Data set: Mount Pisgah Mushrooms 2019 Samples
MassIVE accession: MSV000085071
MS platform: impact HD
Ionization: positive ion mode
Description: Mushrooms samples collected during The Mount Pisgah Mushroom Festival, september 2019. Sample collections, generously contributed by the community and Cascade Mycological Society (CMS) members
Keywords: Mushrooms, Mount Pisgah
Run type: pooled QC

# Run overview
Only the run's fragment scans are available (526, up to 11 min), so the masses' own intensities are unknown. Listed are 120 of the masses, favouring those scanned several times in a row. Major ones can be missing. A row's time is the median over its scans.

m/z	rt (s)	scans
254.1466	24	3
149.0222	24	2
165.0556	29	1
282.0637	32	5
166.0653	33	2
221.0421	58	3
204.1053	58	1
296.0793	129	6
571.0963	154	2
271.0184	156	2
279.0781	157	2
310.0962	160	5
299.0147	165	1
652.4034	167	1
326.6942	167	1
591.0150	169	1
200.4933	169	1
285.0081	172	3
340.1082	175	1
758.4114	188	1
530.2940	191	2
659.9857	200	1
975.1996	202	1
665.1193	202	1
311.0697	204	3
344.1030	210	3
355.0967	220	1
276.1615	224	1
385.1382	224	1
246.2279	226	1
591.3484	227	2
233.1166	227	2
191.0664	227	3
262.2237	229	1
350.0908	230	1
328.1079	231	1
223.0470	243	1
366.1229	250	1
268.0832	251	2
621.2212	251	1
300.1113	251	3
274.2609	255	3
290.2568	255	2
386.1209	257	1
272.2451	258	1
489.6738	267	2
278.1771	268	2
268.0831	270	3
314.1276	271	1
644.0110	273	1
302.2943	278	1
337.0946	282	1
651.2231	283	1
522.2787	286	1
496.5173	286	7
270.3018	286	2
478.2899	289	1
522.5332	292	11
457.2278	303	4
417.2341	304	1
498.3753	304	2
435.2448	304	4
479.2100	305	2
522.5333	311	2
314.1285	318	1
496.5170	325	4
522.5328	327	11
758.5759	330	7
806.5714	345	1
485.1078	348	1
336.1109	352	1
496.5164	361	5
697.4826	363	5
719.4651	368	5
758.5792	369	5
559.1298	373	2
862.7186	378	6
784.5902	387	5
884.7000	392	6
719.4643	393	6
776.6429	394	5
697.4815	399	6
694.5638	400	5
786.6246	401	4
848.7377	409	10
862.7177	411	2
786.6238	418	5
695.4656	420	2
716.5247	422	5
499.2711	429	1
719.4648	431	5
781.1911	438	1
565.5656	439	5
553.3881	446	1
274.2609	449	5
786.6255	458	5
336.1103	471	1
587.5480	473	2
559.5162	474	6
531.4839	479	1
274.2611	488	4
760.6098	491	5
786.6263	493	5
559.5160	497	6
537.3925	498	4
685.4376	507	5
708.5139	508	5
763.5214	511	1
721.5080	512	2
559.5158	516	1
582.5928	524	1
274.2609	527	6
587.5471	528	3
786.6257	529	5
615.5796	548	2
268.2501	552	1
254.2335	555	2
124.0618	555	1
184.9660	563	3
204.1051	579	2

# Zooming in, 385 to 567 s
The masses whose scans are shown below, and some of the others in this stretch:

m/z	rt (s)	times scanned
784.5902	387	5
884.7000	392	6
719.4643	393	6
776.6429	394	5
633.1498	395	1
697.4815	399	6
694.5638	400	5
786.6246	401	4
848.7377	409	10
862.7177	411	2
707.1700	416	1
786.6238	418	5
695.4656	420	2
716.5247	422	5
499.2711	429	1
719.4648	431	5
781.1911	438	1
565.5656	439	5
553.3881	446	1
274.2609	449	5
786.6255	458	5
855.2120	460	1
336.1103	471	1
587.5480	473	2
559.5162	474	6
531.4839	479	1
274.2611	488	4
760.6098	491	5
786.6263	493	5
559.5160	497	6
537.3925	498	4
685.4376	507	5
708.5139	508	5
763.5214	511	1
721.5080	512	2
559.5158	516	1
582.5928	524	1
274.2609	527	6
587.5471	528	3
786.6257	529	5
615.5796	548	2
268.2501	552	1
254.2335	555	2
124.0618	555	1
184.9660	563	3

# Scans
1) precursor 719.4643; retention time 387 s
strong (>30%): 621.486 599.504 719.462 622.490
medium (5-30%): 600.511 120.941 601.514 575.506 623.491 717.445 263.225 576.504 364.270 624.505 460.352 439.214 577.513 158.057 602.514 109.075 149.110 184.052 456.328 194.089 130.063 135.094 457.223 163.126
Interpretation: Best ion formula, uncertain: C39H69NaO8P+.
Annotated peaks: 719.462 precursor | 621.486 C39H66NaO4+ | 575.506 C37H67O4+

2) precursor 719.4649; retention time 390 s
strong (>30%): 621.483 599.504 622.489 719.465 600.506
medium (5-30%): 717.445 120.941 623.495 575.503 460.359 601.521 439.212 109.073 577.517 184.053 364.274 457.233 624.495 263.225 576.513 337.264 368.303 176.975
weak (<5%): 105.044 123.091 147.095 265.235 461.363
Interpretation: Best ion formula, uncertain: C39H69NaO8P+.
Annotated peaks: 719.465 precursor | 621.483 C39H66NaO4+ | 599.504 C37H68NaO4+ | 577.517 C37H69O4+

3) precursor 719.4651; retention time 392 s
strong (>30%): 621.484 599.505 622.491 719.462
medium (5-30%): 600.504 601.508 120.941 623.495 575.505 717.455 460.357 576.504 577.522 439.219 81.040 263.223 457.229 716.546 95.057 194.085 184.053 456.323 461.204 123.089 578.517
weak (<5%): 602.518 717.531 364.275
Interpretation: Best ion formula, uncertain: C39H69NaO8P+.
Annotated peaks: 719.462 precursor | 622.491 C39H67NaO4+• | 621.484 C39H66NaO4+ | 577.522 C37H69O4+ | 575.505 C37H67O4+ | 460.357 C29H48O4+•

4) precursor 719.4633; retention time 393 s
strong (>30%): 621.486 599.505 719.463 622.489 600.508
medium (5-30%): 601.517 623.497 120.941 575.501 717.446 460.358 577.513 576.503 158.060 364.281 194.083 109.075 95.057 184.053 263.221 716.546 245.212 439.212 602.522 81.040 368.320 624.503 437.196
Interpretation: Best ion formula, uncertain: C39H69NaO8P+.

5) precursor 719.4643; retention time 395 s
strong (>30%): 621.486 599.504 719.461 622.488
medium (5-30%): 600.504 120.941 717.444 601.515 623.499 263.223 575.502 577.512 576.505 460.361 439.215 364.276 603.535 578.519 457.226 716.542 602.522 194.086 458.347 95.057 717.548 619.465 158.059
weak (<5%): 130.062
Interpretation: Best ion formula, uncertain: C39H69NaO8P+.
Annotated peaks: 719.461 precursor | 623.499 C39H68NaO4+ | 621.486 C39H66NaO4+ | 599.504 C37H68NaO4+ | 263.223 C14H31O4+

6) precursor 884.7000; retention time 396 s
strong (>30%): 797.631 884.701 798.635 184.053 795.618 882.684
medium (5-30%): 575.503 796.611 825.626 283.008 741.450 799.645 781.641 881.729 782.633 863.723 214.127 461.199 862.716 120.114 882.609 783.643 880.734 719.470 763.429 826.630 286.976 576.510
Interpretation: Losses from the precursor: C3H9N to 825.626. Small ions: 120.114 C4H14N3O+. No formula scored well. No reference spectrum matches.

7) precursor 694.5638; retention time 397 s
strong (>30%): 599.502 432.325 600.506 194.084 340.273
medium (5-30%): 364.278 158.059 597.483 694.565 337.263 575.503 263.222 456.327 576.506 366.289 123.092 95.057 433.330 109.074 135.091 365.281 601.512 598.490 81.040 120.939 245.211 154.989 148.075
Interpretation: Small ions: 135.091 C8H11N2+, 123.092 C7H11N2+. No formula scored well. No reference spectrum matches.

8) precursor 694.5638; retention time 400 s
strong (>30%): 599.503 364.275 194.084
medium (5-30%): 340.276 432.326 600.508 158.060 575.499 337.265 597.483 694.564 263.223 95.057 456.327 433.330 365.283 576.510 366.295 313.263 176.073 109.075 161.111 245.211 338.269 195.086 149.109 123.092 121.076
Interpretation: Small ions: 123.092 C7H11N2+, 121.076 C7H9N2+. No formula scored well. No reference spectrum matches.

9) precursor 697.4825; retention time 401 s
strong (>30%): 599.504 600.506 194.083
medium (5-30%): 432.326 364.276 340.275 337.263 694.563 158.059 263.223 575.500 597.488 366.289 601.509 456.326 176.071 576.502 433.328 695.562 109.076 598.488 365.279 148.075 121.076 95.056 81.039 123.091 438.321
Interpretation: Likely formula C39H69O8P ([M+H]+, ion C39H70O8P+).

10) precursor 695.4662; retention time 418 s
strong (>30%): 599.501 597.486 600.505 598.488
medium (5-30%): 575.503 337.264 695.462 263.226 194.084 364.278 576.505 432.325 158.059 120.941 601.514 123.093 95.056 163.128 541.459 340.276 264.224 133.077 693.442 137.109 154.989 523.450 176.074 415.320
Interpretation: Probably PA 34:2, C37H69O8P, as [M+Na]+. A better scan would help confirm this.
Annotated peaks: 695.462 precursor | 599.501 C37H68NaO4+ | 597.486 C37H66NaO4+ | 575.503 C35H68NaO4+ | 432.325 C27H44O4+• | 364.278 C26H36O+• | 154.989 C6H4O3P+

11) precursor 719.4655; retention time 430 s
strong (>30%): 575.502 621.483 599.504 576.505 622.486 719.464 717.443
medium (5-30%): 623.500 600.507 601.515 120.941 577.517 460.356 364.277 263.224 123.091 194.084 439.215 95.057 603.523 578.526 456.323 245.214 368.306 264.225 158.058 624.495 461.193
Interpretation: Best ion formula, uncertain: C39H69NaO8P+. Likely class: Glycerophospholipids. A better scan would help confirm this.
Annotated peaks: 719.464 precursor | 623.500 C39H68NaO4+ | 621.483 C39H66NaO4+ | 599.504 C37H68NaO4+ | 577.517 C37H69O4+ | 460.356 C29H48O4+• | 364.277 C26H36O+•

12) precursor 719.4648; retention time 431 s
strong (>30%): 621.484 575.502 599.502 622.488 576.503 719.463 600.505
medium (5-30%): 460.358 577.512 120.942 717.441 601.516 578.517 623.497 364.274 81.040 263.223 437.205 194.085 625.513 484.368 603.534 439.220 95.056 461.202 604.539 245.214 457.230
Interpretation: Best ion formula, uncertain: C39H69NaO8P+.

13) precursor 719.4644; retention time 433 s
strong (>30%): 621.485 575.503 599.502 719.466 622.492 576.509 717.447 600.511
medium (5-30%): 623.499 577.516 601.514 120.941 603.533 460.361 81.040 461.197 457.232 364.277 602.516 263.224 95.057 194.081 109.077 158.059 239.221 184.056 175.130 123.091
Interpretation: Likely formula C39H69O8P ([M+Na]+, ion C39H69NaO8P+). Likely class: Glycerophospholipids. A better scan would help confirm this.
Annotated peaks: 719.466 precursor | 623.499 C39H68NaO4+ | 622.492 C39H67NaO4+• | 621.485 C39H66NaO4+ | 599.502 C37H68NaO4+ | 577.516 C37H69O4+ | 457.232 C21H39NaO7P+ | 364.277 C26H36O+•

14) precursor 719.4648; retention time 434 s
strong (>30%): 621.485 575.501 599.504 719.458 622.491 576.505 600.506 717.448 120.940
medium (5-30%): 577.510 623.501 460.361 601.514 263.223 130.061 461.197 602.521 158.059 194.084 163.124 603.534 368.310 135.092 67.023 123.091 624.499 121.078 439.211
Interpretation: Best ion formula, uncertain: C39H69NaO8P+.

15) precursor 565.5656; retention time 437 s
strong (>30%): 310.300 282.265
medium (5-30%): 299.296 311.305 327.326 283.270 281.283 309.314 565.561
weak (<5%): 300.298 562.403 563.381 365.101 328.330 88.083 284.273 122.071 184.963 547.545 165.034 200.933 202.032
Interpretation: Formula candidates: C36H73N2O2+, score 0.16. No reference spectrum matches.

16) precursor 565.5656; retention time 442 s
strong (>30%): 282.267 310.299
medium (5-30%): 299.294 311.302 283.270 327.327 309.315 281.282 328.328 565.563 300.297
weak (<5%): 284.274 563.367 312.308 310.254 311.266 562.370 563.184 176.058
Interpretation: Formula candidates: C36H73N2O2+, score 0.12. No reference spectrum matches.

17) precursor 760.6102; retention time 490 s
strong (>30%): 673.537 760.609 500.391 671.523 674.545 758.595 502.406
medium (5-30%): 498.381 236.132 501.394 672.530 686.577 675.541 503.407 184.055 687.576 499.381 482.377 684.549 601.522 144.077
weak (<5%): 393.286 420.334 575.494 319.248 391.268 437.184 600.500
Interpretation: Best ion formula, uncertain: C46H82NO7+. A better scan would help confirm this.
Annotated peaks: 760.609 precursor | 674.545 C42H74O6+• | 673.537 C42H73O6+ | 671.523 C42H71O6+ | 601.522 C39H69O4+ | 600.500 C38H66NO4+ | 499.381 C32H51O4+ | 498.381 C28H52NO6+ | 393.286 C20H41O7+ | 391.268 C20H39O7+ | 319.248 C17H35O5+

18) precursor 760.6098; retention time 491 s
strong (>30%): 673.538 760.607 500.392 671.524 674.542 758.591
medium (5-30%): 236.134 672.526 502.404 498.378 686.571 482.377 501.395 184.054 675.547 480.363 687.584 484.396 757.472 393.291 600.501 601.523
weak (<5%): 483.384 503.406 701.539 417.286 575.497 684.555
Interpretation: Best ion formula, uncertain: C46H82NO7+. A better scan would help confirm this.
Annotated peaks: 760.607 precursor | 701.539 C43H73O7+ | 686.571 C43H76NO5+ | 673.538 C42H73O6+ | 671.524 C42H71O6+ | 600.501 C38H66NO4+ | 502.404 C32H54O4+• | 498.378 C28H52NO6+ | 483.384 C32H51O3+ | 482.377 C32H50O3+• | 417.286 C22H41O7+

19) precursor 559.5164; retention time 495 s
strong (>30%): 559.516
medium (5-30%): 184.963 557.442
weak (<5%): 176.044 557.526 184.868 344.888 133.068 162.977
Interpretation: Likely inorganic or metal-containing ion.

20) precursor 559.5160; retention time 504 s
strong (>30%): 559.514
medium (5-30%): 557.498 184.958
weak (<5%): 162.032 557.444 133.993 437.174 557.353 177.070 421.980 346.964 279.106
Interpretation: Likely inorganic or metal-containing ion. A better scan would help confirm this.

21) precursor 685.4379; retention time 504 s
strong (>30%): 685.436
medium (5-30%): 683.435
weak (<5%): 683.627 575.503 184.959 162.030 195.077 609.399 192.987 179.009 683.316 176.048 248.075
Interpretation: Best ion formula, uncertain: C42H63NaO4P+. This ion alone may not settle the call.

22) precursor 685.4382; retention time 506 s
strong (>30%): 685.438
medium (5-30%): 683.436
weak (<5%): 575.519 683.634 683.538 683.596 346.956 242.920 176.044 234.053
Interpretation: Composition C42H63NaO4P+; not identified further. This ion alone may not settle the call.

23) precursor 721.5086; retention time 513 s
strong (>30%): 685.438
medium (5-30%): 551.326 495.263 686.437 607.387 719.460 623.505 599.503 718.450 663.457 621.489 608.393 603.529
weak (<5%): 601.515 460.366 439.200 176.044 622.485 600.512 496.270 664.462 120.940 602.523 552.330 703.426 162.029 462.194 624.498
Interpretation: Best ion formula, uncertain: C44H70N2O4P+. This ion alone may not settle the call. Some main peaks are unassigned, so the spectrum may be mixed.

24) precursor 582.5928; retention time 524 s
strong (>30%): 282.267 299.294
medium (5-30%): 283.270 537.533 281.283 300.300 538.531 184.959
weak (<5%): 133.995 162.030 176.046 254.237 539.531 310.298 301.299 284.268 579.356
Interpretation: Losses from the precursor: C2H7N to 537.533. Formula candidates: C36H76N3O2+, score 0.11. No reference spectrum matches.

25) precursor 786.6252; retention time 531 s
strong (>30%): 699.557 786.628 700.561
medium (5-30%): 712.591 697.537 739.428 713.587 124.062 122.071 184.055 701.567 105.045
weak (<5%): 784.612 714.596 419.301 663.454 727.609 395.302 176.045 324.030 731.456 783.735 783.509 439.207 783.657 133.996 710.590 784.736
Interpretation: Small ions: 122.071 C6H8N3+, 105.045 C6H5N2+. No formula scored well. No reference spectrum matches.

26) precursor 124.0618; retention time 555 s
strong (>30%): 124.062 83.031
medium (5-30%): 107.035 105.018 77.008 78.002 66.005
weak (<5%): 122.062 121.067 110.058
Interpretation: Losses from the precursor: NH3 to 107.035. No formula scored well. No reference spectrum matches.

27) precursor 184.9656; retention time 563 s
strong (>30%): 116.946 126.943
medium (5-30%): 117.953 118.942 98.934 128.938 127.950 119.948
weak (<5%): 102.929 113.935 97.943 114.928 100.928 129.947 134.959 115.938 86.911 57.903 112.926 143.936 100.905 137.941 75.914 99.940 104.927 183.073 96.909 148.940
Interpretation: Likely inorganic or metal-containing ion.

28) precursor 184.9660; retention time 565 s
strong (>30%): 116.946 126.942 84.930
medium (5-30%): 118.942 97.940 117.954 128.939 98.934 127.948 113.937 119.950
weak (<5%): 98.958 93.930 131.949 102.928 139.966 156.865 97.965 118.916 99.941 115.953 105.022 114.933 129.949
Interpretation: Likely inorganic or metal-containing ion.

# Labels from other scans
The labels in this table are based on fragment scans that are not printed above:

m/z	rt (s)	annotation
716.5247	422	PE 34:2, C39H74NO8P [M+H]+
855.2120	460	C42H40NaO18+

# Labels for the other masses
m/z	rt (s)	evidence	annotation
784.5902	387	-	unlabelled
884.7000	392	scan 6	unlabelled
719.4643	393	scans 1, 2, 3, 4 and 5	tentatively C39H69NaO8P+
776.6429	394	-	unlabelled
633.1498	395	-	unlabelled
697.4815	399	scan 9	probably C39H69O8P [M+H]+
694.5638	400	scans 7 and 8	unlabelled
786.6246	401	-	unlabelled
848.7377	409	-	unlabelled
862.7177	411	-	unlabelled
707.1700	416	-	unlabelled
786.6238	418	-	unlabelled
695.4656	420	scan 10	likely PA 34:2, C37H69O8P [M+Na]+
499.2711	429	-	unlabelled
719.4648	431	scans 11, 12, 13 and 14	probably C39H69O8P [M+Na]+
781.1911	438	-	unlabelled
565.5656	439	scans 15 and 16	unlabelled
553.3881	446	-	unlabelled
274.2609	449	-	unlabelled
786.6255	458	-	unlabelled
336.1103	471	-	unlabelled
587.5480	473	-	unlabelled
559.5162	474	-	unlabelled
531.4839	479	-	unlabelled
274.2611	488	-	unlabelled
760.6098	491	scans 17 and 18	tentatively C46H82NO7+
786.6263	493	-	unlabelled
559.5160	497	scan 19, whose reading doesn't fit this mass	unlabelled
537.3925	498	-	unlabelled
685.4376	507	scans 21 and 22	tentatively C42H63NaO4P+
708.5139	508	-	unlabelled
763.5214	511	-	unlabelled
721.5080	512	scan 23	tentatively C44H70N2O4P+ (the spectrum may be mixed)
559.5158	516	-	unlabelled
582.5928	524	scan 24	unlabelled
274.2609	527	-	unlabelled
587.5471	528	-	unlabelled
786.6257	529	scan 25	unlabelled
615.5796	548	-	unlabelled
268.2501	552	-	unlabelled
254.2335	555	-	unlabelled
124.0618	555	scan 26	unlabelled
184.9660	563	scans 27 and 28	probably an inorganic or metal-containing ion